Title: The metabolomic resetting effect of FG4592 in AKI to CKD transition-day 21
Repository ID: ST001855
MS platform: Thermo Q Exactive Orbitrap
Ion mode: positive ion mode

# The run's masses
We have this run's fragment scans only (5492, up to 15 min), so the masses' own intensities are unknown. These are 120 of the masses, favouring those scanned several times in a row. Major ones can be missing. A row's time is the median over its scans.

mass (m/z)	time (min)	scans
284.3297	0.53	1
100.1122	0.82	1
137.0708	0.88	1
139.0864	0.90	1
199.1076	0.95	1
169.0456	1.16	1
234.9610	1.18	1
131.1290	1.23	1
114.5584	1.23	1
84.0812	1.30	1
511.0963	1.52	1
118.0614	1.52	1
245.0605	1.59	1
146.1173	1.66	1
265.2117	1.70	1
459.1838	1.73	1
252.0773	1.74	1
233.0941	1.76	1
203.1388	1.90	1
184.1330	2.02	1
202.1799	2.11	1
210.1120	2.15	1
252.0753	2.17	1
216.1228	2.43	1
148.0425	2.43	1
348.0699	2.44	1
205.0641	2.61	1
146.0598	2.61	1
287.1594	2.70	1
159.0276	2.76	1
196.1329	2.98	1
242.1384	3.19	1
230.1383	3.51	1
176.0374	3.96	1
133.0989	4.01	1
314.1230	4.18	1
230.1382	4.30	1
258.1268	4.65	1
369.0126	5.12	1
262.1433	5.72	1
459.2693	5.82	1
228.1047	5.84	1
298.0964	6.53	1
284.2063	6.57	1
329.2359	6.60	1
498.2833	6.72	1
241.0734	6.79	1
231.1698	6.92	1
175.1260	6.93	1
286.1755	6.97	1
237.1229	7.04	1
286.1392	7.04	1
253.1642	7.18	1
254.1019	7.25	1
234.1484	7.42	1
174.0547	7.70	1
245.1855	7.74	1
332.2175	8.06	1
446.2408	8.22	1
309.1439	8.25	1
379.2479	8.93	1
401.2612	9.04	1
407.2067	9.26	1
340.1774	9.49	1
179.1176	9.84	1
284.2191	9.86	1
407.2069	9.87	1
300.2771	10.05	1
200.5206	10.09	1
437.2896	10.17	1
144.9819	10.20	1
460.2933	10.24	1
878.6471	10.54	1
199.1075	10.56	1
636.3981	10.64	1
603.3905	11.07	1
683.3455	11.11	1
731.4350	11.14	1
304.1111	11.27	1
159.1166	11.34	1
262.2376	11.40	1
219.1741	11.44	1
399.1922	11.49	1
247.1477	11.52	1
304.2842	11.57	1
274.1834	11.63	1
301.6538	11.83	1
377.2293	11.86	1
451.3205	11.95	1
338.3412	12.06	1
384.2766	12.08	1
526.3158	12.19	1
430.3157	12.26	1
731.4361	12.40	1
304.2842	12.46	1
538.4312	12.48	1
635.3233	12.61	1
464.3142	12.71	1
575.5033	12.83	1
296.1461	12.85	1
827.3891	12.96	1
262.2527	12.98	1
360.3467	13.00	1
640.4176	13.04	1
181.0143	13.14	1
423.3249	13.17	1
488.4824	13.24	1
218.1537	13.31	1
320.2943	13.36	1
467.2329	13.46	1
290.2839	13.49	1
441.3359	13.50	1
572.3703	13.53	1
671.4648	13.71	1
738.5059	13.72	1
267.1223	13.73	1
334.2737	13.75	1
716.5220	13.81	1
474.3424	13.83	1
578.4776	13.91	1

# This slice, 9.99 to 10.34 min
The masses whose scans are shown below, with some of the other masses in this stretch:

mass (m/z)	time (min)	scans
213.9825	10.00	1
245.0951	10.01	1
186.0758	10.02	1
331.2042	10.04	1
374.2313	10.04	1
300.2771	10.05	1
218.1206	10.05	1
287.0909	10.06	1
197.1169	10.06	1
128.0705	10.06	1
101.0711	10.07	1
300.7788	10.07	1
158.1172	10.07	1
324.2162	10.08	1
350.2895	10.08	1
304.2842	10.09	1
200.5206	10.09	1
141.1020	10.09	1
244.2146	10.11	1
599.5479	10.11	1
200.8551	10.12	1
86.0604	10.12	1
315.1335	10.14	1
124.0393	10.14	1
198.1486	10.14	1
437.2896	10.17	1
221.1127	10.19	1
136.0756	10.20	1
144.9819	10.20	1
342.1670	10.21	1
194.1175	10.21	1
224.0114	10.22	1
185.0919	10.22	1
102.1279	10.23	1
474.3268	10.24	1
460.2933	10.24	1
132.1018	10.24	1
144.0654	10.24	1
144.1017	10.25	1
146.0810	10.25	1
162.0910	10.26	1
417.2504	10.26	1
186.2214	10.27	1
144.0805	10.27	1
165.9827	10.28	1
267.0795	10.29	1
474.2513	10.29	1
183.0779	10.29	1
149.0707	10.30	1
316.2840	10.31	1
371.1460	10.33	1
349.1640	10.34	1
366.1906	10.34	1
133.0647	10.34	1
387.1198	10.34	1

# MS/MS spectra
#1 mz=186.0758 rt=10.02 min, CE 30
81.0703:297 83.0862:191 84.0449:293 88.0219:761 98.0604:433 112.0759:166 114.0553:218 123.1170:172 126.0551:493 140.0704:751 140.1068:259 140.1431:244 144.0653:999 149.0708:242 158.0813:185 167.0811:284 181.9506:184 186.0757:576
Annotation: Ion formula C8H12NO4+; adduct and structure open. (p = 0.99).
Peak assignments:
- m/z 186.0757 C8H12NO4+ (precursor)
- m/z 158.0813 C7H12NO3+
- m/z 144.0653 C6H10NO3+
- m/z 140.0704 C7H10NO2+
- m/z 126.0551 C6H8NO2+
- m/z 114.0553 C5H8NO2+
- m/z 112.0759 C6H10NO+
- m/z 98.0604 C5H8NO+
- m/z 84.0449 C4H6NO+
- m/z 83.0862 C6H11+
- m/z 81.0703 C6H9+

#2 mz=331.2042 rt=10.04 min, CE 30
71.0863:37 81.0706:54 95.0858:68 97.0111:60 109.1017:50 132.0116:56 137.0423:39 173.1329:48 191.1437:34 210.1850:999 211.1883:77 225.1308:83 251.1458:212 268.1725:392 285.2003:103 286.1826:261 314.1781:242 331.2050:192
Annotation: Ion formula C16H31N2O3S+; adduct and structure open. (p = 0.96).
Peak assignments:
- m/z 331.2050 C16H31N2O3S+ (precursor)
- m/z 314.1781 C16H28NO3S+
- m/z 285.2003 C15H29N2OS+
- m/z 225.1308 C13H21OS+
- m/z 210.1850 C13H24NO+
- m/z 173.1329 C13H17+
- m/z 132.0116 C4H6NO2S+
- m/z 109.1017 C8H13+
- m/z 97.0111 C5H5S+
- m/z 95.0858 C7H11+
- m/z 81.0706 C6H9+

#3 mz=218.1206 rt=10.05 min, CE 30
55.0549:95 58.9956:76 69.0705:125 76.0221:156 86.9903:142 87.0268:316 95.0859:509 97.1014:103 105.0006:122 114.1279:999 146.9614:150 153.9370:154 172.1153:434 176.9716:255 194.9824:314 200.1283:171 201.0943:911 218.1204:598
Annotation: Likely formula C10H19NO2S ([M+H]+, ion C10H20NO2S+). (p = 0.96). Likely class: Carboxylic acids and derivatives.
Peak assignments:
- m/z 218.1204 C10H20NO2S+ (precursor)
- m/z 201.0943 C10H17O2S+
- m/z 172.1153 C9H18NS+
- m/z 114.1279 C7H16N+
- m/z 105.0006 C3H5O2S+
- m/z 97.1014 C7H13+
- m/z 95.0859 C7H11+
- m/z 87.0268 C4H7S+
- m/z 86.9903 C3H3OS+
- m/z 76.0221 C2H6NS+
- m/z 69.0705 C5H9+
- m/z 58.9956 C2H3S+
- m/z 55.0549 C4H7+
Chance of each structure for C10H19NO2S [M+H]+:
- 2-hexyl-1,3-thiazolidine-4-carboxylic acid, CCCCCCC1NC(C(=O)O)CS1 (0.38)
- none of these (0.62)

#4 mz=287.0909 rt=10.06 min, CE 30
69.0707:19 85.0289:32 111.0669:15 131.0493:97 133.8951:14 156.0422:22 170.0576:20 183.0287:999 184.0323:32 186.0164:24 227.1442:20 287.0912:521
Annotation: Likely formula C16H14O5 ([M+H]+, ion C16H15O5+). (p = 0.99).
Peak assignments:
- m/z 287.0912 C16H15O5+ (precursor)
- m/z 183.0287 C8H7O5+
- m/z 131.0493 C9H7O+

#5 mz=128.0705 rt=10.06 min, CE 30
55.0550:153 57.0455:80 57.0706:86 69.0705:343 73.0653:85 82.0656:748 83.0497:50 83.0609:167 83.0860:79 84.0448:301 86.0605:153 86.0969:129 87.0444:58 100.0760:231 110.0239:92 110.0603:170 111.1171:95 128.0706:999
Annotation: Ion formula C6H10NO2+; adduct and structure open. (p = 1.00).
Peak assignments:
- m/z 128.0706 C6H10NO2+ (precursor)
- m/z 110.0603 C6H8NO+
- m/z 100.0760 C5H10NO+
- m/z 87.0444 C4H7O2+
- m/z 86.0605 C4H8NO+
- m/z 84.0448 C4H6NO+
- m/z 83.0497 C5H7O+
- m/z 82.0656 C5H8N+
- m/z 73.0653 C4H9O+
- m/z 69.0705 C5H9+
- m/z 57.0706 C4H9+
- m/z 55.0550 C4H7+

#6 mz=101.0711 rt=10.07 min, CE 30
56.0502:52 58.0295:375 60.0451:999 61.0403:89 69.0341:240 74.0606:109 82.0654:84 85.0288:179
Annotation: Ion formula C4H9N2O+; adduct and structure open. (p = 0.99).
Peak assignments:
- m/z 74.0606 C3H8NO+
- m/z 60.0451 C2H6NO+
- m/z 58.0295 C2H4NO+
- m/z 56.0502 C3H6N+

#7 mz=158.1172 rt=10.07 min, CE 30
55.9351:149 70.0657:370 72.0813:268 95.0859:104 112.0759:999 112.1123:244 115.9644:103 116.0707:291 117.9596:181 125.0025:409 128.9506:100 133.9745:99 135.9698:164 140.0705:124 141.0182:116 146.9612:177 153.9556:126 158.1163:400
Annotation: Likely formula C8H15NO2 ([M+H]+, ion C8H16NO2+). (p = 0.94).
Peak assignments:
- m/z 158.1163 C8H16NO2+ (precursor)
- m/z 116.0707 C5H10NO2+
- m/z 112.1123 C7H14N+
- m/z 112.0759 C6H10NO+
- m/z 95.0859 C7H11+
- m/z 72.0813 C4H10N+
- m/z 70.0657 C4H8N+

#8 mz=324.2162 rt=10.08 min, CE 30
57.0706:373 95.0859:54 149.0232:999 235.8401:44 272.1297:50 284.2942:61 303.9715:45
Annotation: Likely formula C18H26O4 ([M+NH4]+, ion C18H30NO4+). (p = 0.94). Likely class: Benzene and substituted derivatives.
Peak assignments:
- m/z 149.0232 C8H5O3+
- m/z 95.0859 C7H11+
- m/z 57.0706 C4H9+

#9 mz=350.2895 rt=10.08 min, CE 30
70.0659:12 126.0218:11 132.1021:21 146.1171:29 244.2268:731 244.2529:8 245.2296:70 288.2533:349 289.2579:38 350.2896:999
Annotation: Likely formula C18H39NO5 ([M+H]+, ion C18H40NO5+). (p = 0.91).
Peak assignments:
- m/z 350.2896 C18H40NO5+ (precursor)
- m/z 288.2533 C16H34NO3+
- m/z 244.2268 C14H30NO2+
Chance of each structure for C18H39NO5 [M+H]+:
- CCCCCCCCN(CCOCCO)CCOCCOCCO (in silico) (0.19)
- none of these (0.81)

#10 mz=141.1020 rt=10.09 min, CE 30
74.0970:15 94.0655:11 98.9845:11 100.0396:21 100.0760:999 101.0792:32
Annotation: Ion formula C7H13N2O+; adduct and structure open. (p = 1.00).
Peak assignments:
- m/z 100.0760 C5H10NO+

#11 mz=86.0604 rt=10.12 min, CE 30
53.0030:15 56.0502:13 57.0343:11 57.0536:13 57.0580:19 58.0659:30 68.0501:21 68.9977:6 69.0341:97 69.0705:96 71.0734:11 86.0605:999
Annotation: Likely formula C4H7NO ([M+H]+, ion C4H8NO+). (p = 0.94).
Peak assignments:
- m/z 86.0605 C4H8NO+ (precursor)
- m/z 69.0341 C4H5O+
- m/z 68.0501 C4H6N+
- m/z 58.0659 C3H8N+
- m/z 57.0343 C3H5O+
- m/z 56.0502 C3H6N+
Chance of each structure:
- 2-Pyrrolidinone, OC1=NCCC1 as [M+H]+ (0.12)
- gamma-Aminobutyric acid, NCCCC(=O)O as [M+H-H2O]+ (0.04)
- none of these (0.84)

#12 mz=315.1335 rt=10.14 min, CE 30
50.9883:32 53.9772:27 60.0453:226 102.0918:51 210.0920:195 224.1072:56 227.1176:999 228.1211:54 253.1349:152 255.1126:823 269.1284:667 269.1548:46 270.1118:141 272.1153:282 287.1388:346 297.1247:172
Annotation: Likely formula C17H18N2O4 ([M+H]+, ion C17H19N2O4+). (p = 0.93).
Peak assignments:
- m/z 297.1247 C17H17N2O3+
- m/z 287.1388 C16H19N2O3+
- m/z 272.1153 C15H16N2O3+•
- m/z 269.1284 C16H17N2O2+
- m/z 255.1126 C15H15N2O2+
- m/z 253.1349 C16H17N2O+
- m/z 227.1176 C14H15N2O+
- m/z 224.1072 C15H14NO+
- m/z 210.0920 C14H12NO+
- m/z 102.0918 C5H12NO+
- m/z 60.0453 C2H6NO+
Chance of each structure for C17H18N2O4 [M+H]+:
- C=CC1=C(C)C(=O)NC1=Cc1[nH]c(C=O)c(CCC(=O)O)c1C (0.18)
- C=CC1=C(C)C(=Cc2[nH]c(C=O)c(CCC(=O)O)c2C)NC1=O (0.09)
- none of these (0.73)

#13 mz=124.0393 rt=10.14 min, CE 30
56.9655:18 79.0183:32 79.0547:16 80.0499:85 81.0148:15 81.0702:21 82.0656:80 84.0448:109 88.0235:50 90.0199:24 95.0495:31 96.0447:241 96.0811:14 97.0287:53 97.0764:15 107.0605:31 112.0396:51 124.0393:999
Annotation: Ion formula C6H6NO2+; adduct and structure open. (p = 1.00).
Peak assignments:
- m/z 124.0393 C6H6NO2+ (precursor)
- m/z 97.0287 C5H5O2+
- m/z 96.0447 C5H6NO+
- m/z 80.0499 C5H6N+
- m/z 79.0183 C5H3O+

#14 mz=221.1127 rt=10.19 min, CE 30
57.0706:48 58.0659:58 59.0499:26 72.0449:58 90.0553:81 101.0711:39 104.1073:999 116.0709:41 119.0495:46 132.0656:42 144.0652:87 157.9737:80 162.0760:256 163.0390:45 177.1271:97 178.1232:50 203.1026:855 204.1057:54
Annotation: Likely formula C8H16N2O5 ([M+H]+, ion C8H17N2O5+). (p = 0.85).
Peak assignments:
- m/z 203.1026 C8H15N2O4+
- m/z 162.0760 C6H12NO4+
- m/z 144.0652 C6H10NO3+
- m/z 132.0656 C5H10NO3+
- m/z 116.0709 C5H10NO2+
- m/z 104.1073 C5H14NO+
- m/z 90.0553 C3H8NO2+
- m/z 72.0449 C3H6NO+
- m/z 58.0659 C3H8N+
- m/z 57.0706 C4H9+
Chance of each structure for C8H16N2O5 [M+H]+:
- 5-amino-2-(2,3-dihydroxypropylamino)-5-oxopentanoic acid, NC(=O)CCC(NCC(O)CO)C(=O)O (0.08)
- CC(NC(CCC(N)=O)C(=O)O)C(O)O (0.06)
- none of these (0.86)

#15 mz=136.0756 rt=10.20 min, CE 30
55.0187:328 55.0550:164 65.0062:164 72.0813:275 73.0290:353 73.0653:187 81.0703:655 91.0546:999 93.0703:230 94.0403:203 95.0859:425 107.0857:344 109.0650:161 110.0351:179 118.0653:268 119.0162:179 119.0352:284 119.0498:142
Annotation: Ion formula C8H10NO+; adduct and structure open. (p = 0.98).
Peak assignments:
- m/z 119.0498 C8H7O+
- m/z 118.0653 C8H8N+
- m/z 109.0650 C7H9O+
- m/z 93.0703 C7H9+
- m/z 91.0546 C7H7+
- m/z 81.0703 C6H9+
- m/z 55.0550 C4H7+
- m/z 55.0187 C3H3O+

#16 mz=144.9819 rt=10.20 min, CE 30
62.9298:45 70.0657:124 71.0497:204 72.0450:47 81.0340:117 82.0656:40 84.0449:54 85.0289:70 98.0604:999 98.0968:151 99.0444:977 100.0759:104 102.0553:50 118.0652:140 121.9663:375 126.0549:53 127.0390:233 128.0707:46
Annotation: Not annotated. The spectrum may be mixed.

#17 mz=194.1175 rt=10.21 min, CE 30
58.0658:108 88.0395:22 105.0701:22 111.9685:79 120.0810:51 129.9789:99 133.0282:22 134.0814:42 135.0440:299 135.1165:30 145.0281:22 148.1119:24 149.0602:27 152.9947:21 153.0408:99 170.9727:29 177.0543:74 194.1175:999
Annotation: Ion formula C11H16NO2+; adduct and structure open. (p = 0.99).
Peak assignments:
- m/z 194.1175 C11H16NO2+ (precursor)
- m/z 149.0602 C9H9O2+
- m/z 148.1119 C10H14N+
- m/z 135.1165 C10H15+
- m/z 135.0440 C8H7O2+
- m/z 120.0810 C8H10N+
- m/z 105.0701 C8H9+
- m/z 88.0395 C3H6NO2+
- m/z 58.0658 C3H8N+

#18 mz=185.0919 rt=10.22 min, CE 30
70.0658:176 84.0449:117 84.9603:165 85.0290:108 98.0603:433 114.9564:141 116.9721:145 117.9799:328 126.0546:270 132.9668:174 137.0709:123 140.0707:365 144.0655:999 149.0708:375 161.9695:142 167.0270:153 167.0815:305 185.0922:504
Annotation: Ion formula C8H13N2O3+; adduct and structure open. (p = 0.99).
Peak assignments:
- m/z 185.0922 C8H13N2O3+ (precursor)
- m/z 167.0815 C8H11N2O2+
- m/z 149.0708 C8H9N2O+
- m/z 144.0655 C6H10NO3+
- m/z 140.0707 C7H10NO2+
- m/z 137.0709 C7H9N2O+
- m/z 126.0546 C6H8NO2+
- m/z 98.0603 C5H8NO+
- m/z 85.0290 C4H5O2+
- m/z 84.0449 C4H6NO+
- m/z 70.0658 C4H8N+

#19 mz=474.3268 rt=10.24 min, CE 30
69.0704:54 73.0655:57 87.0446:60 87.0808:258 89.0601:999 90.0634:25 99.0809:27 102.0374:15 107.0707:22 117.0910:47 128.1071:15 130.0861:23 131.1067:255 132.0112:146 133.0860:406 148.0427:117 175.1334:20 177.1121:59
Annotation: Likely formula C21H44O10 ([M+NH4]+, ion C21H48NO10+). (p = 0.96). Likely class: Organooxygen compounds.
Peak assignments:
- m/z 177.1121 C8H17O4+
- m/z 133.0860 C6H13O3+
- m/z 131.1067 C7H15O2+
- m/z 117.0910 C6H13O2+
- m/z 89.0601 C4H9O2+
- m/z 87.0808 C5H11O+
- m/z 87.0446 C4H7O2+
- m/z 73.0655 C4H9O+
- m/z 69.0704 C5H9+
Chance of each structure for C21H44O10 [M+NH4]+:
- CCCOCCOCCOCCOCCOCCOCCOCCOCCOCCO (0.44)
- CC(C)OCCOCCOCCOCCOCCOCCOCCOCCOCCO (0.14)
- CC(C)C(O)COCCOCCOCCOCCOCCOCCOCCOCCO (0.04)
- none of these (0.38)

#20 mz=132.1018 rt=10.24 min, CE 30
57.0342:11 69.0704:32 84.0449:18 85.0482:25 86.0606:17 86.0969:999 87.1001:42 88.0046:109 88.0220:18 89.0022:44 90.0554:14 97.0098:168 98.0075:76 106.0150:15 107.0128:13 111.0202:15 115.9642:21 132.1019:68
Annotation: Likely formula C6H13NO2 ([M+H]+, ion C6H14NO2+). (p = 0.99). Likely class: Carboxylic acids and derivatives.
Peak assignments:
- m/z 132.1019 C6H14NO2+ (precursor)
- m/z 86.0969 C5H12N+
Chance of each structure for C6H13NO2 [M+H]+:
- Leucine, CC(C)CC(N)C(=O)O (0.13)
- Isoleucine, CCC(C)C(N)C(=O)O (0.06)
- Norleucine, CCCCC(N)C(=O)O (0.04)
- none of these (0.77)

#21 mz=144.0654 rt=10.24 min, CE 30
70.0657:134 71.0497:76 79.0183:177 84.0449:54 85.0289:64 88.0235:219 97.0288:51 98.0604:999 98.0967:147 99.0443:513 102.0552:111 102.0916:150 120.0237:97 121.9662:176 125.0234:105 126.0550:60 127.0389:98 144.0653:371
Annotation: Ion formula C6H10NO3+; adduct and structure open. May be an in-source fragment. (p = 0.98).
Peak assignments:
- m/z 144.0653 C6H10NO3+ (precursor)
- m/z 127.0389 C6H7O3+
- m/z 126.0550 C6H8NO2+
- m/z 102.0552 C4H8NO2+
- m/z 99.0443 C5H7O2+
- m/z 98.0604 C5H8NO+
- m/z 97.0288 C5H5O2+
- m/z 85.0289 C4H5O2+
- m/z 84.0449 C4H6NO+
- m/z 79.0183 C5H3O+
- m/z 71.0497 C4H7O+
- m/z 70.0657 C4H8N+

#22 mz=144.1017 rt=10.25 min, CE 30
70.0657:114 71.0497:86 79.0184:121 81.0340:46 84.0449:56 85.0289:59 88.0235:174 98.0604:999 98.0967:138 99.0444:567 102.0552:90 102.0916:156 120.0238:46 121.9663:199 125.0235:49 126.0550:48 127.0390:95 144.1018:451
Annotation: Ion formula C7H14NO2+; adduct and structure open. (p = 0.99).
Peak assignments:
- m/z 144.1018 C7H14NO2+ (precursor)
- m/z 102.0916 C5H12NO+
- m/z 102.0552 C4H8NO2+
- m/z 99.0444 C5H7O2+
- m/z 98.0967 C6H12N+
- m/z 98.0604 C5H8NO+
- m/z 85.0289 C4H5O2+
- m/z 84.0449 C4H6NO+
- m/z 81.0340 C5H5O+
- m/z 79.0184 C5H3O+
- m/z 71.0497 C4H7O+
- m/z 70.0657 C4H8N+

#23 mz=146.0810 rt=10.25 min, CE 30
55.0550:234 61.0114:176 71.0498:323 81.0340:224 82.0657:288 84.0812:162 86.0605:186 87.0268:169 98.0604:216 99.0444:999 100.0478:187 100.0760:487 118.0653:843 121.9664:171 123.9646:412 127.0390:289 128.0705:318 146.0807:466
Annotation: Ion formula C6H12NO3+; adduct and structure open. (p = 0.98).
Peak assignments:
- m/z 146.0807 C6H12NO3+ (precursor)
- m/z 128.0705 C6H10NO2+
- m/z 100.0760 C5H10NO+
- m/z 99.0444 C5H7O2+
- m/z 98.0604 C5H8NO+
- m/z 86.0605 C4H8NO+
- m/z 84.0812 C5H10N+
- m/z 82.0657 C5H8N+
- m/z 81.0340 C5H5O+
- m/z 71.0498 C4H7O+
- m/z 55.0550 C4H7+

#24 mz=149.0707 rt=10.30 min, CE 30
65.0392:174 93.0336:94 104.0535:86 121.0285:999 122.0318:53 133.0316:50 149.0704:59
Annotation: By mass alone: 93.0336 C6H5O+, 65.0392 C5H5+. The spectrum may be mixed.

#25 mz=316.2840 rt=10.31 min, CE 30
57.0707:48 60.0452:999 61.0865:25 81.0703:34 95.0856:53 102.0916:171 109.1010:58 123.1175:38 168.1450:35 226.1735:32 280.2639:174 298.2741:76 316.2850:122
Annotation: Ion formula C18H38NO3+; adduct and structure open. (p = 1.00).
Peak assignments:
- m/z 316.2850 C18H38NO3+ (precursor)
- m/z 298.2741 C18H36NO2+
- m/z 280.2639 C18H34NO+
- m/z 109.1010 C8H13+
- m/z 102.0916 C5H12NO+
- m/z 95.0856 C7H11+
- m/z 60.0452 C2H6NO+
- m/z 57.0707 C4H9+

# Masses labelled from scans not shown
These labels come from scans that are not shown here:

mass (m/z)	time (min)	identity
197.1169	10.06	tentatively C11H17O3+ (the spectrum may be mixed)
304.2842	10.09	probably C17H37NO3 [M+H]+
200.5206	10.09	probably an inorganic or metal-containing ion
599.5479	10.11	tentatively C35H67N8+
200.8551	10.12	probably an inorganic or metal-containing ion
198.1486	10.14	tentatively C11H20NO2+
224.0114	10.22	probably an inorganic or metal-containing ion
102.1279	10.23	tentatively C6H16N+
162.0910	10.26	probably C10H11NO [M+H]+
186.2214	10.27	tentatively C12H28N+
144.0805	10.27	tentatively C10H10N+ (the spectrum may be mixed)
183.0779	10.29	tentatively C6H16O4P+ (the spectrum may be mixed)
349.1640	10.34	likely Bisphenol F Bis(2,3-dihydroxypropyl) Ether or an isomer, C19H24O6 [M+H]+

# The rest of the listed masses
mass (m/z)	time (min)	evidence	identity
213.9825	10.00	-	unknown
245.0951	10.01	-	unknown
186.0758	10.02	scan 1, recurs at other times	C8H12NO4+ (perhaps background, or a peak's tail)
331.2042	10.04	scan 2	C16H31N2O3S+
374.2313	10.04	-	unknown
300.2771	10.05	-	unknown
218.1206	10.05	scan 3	probably C10H19NO2S [M+H]+
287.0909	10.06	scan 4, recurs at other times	probably C16H14O5 [M+H]+ (perhaps background, or a peak's tail)
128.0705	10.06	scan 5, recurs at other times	C6H10NO2+ (perhaps background, or a peak's tail)
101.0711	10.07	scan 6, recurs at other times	C4H9N2O+ (perhaps background, or a peak's tail)
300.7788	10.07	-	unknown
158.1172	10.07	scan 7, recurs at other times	probably C8H15NO2 [M+H]+ (perhaps background, or a peak's tail)
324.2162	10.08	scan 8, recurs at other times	probably C18H26O4 [M+NH4]+ (perhaps background, or a peak's tail)
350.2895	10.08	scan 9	probably C18H39NO5 [M+H]+
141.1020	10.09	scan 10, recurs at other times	C7H13N2O+ (perhaps background, or a peak's tail)
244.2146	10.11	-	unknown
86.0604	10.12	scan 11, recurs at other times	probably C4H7NO [M+H]+ (perhaps background, or a peak's tail)
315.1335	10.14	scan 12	probably C17H18N2O4 [M+H]+
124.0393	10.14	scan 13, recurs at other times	C6H6NO2+ (perhaps background, or a peak's tail)
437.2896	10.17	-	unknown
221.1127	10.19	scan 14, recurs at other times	probably C8H16N2O5 [M+H]+ (perhaps background, or a peak's tail)
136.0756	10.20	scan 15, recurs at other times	C8H10NO+ (perhaps background, or a peak's tail)
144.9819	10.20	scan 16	unknown
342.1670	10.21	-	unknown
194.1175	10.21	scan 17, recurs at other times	C11H16NO2+ (perhaps background, or a peak's tail)
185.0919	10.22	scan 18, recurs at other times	C8H13N2O3+ (perhaps background, or a peak's tail)
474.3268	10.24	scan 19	probably C21H44O10 [M+NH4]+
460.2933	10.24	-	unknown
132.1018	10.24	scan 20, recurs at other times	probably C6H13NO2 [M+H]+ (perhaps background, or a peak's tail)
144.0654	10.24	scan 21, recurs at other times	C6H10NO3+ (perhaps background, or a peak's tail)
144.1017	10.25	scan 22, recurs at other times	C7H14NO2+ (perhaps background, or a peak's tail)
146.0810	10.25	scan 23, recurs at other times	C6H12NO3+ (perhaps background, or a peak's tail)
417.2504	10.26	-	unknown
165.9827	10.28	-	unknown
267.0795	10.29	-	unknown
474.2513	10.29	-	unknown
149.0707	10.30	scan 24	unknown
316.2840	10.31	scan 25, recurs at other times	C18H38NO3+ (perhaps background, or a peak's tail)
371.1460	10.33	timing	probably [M+Na]+ of the molecule that gives 349.1640 (likely Bisphenol F Bis(2,3-dihydroxypropyl) Ether or an isomer)
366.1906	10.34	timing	probably [M+NH4]+ of the molecule that gives 349.1640 (likely Bisphenol F Bis(2,3-dihydroxypropyl) Ether or an isomer)
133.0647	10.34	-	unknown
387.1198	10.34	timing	probably [M+K]+ of the molecule that gives 349.1640 (likely Bisphenol F Bis(2,3-dihydroxypropyl) Ether or an isomer)

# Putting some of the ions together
- At 10.34 min, 4 masses probably come from one molecule, likely Bisphenol F Bis(2,3-dihydroxypropyl) Ether or an isomer (C19H24O6): 349.1640 [M+H]+, 371.1460 [M+Na]+, 366.1906 [M+NH4]+ and 387.1198 [M+K]+.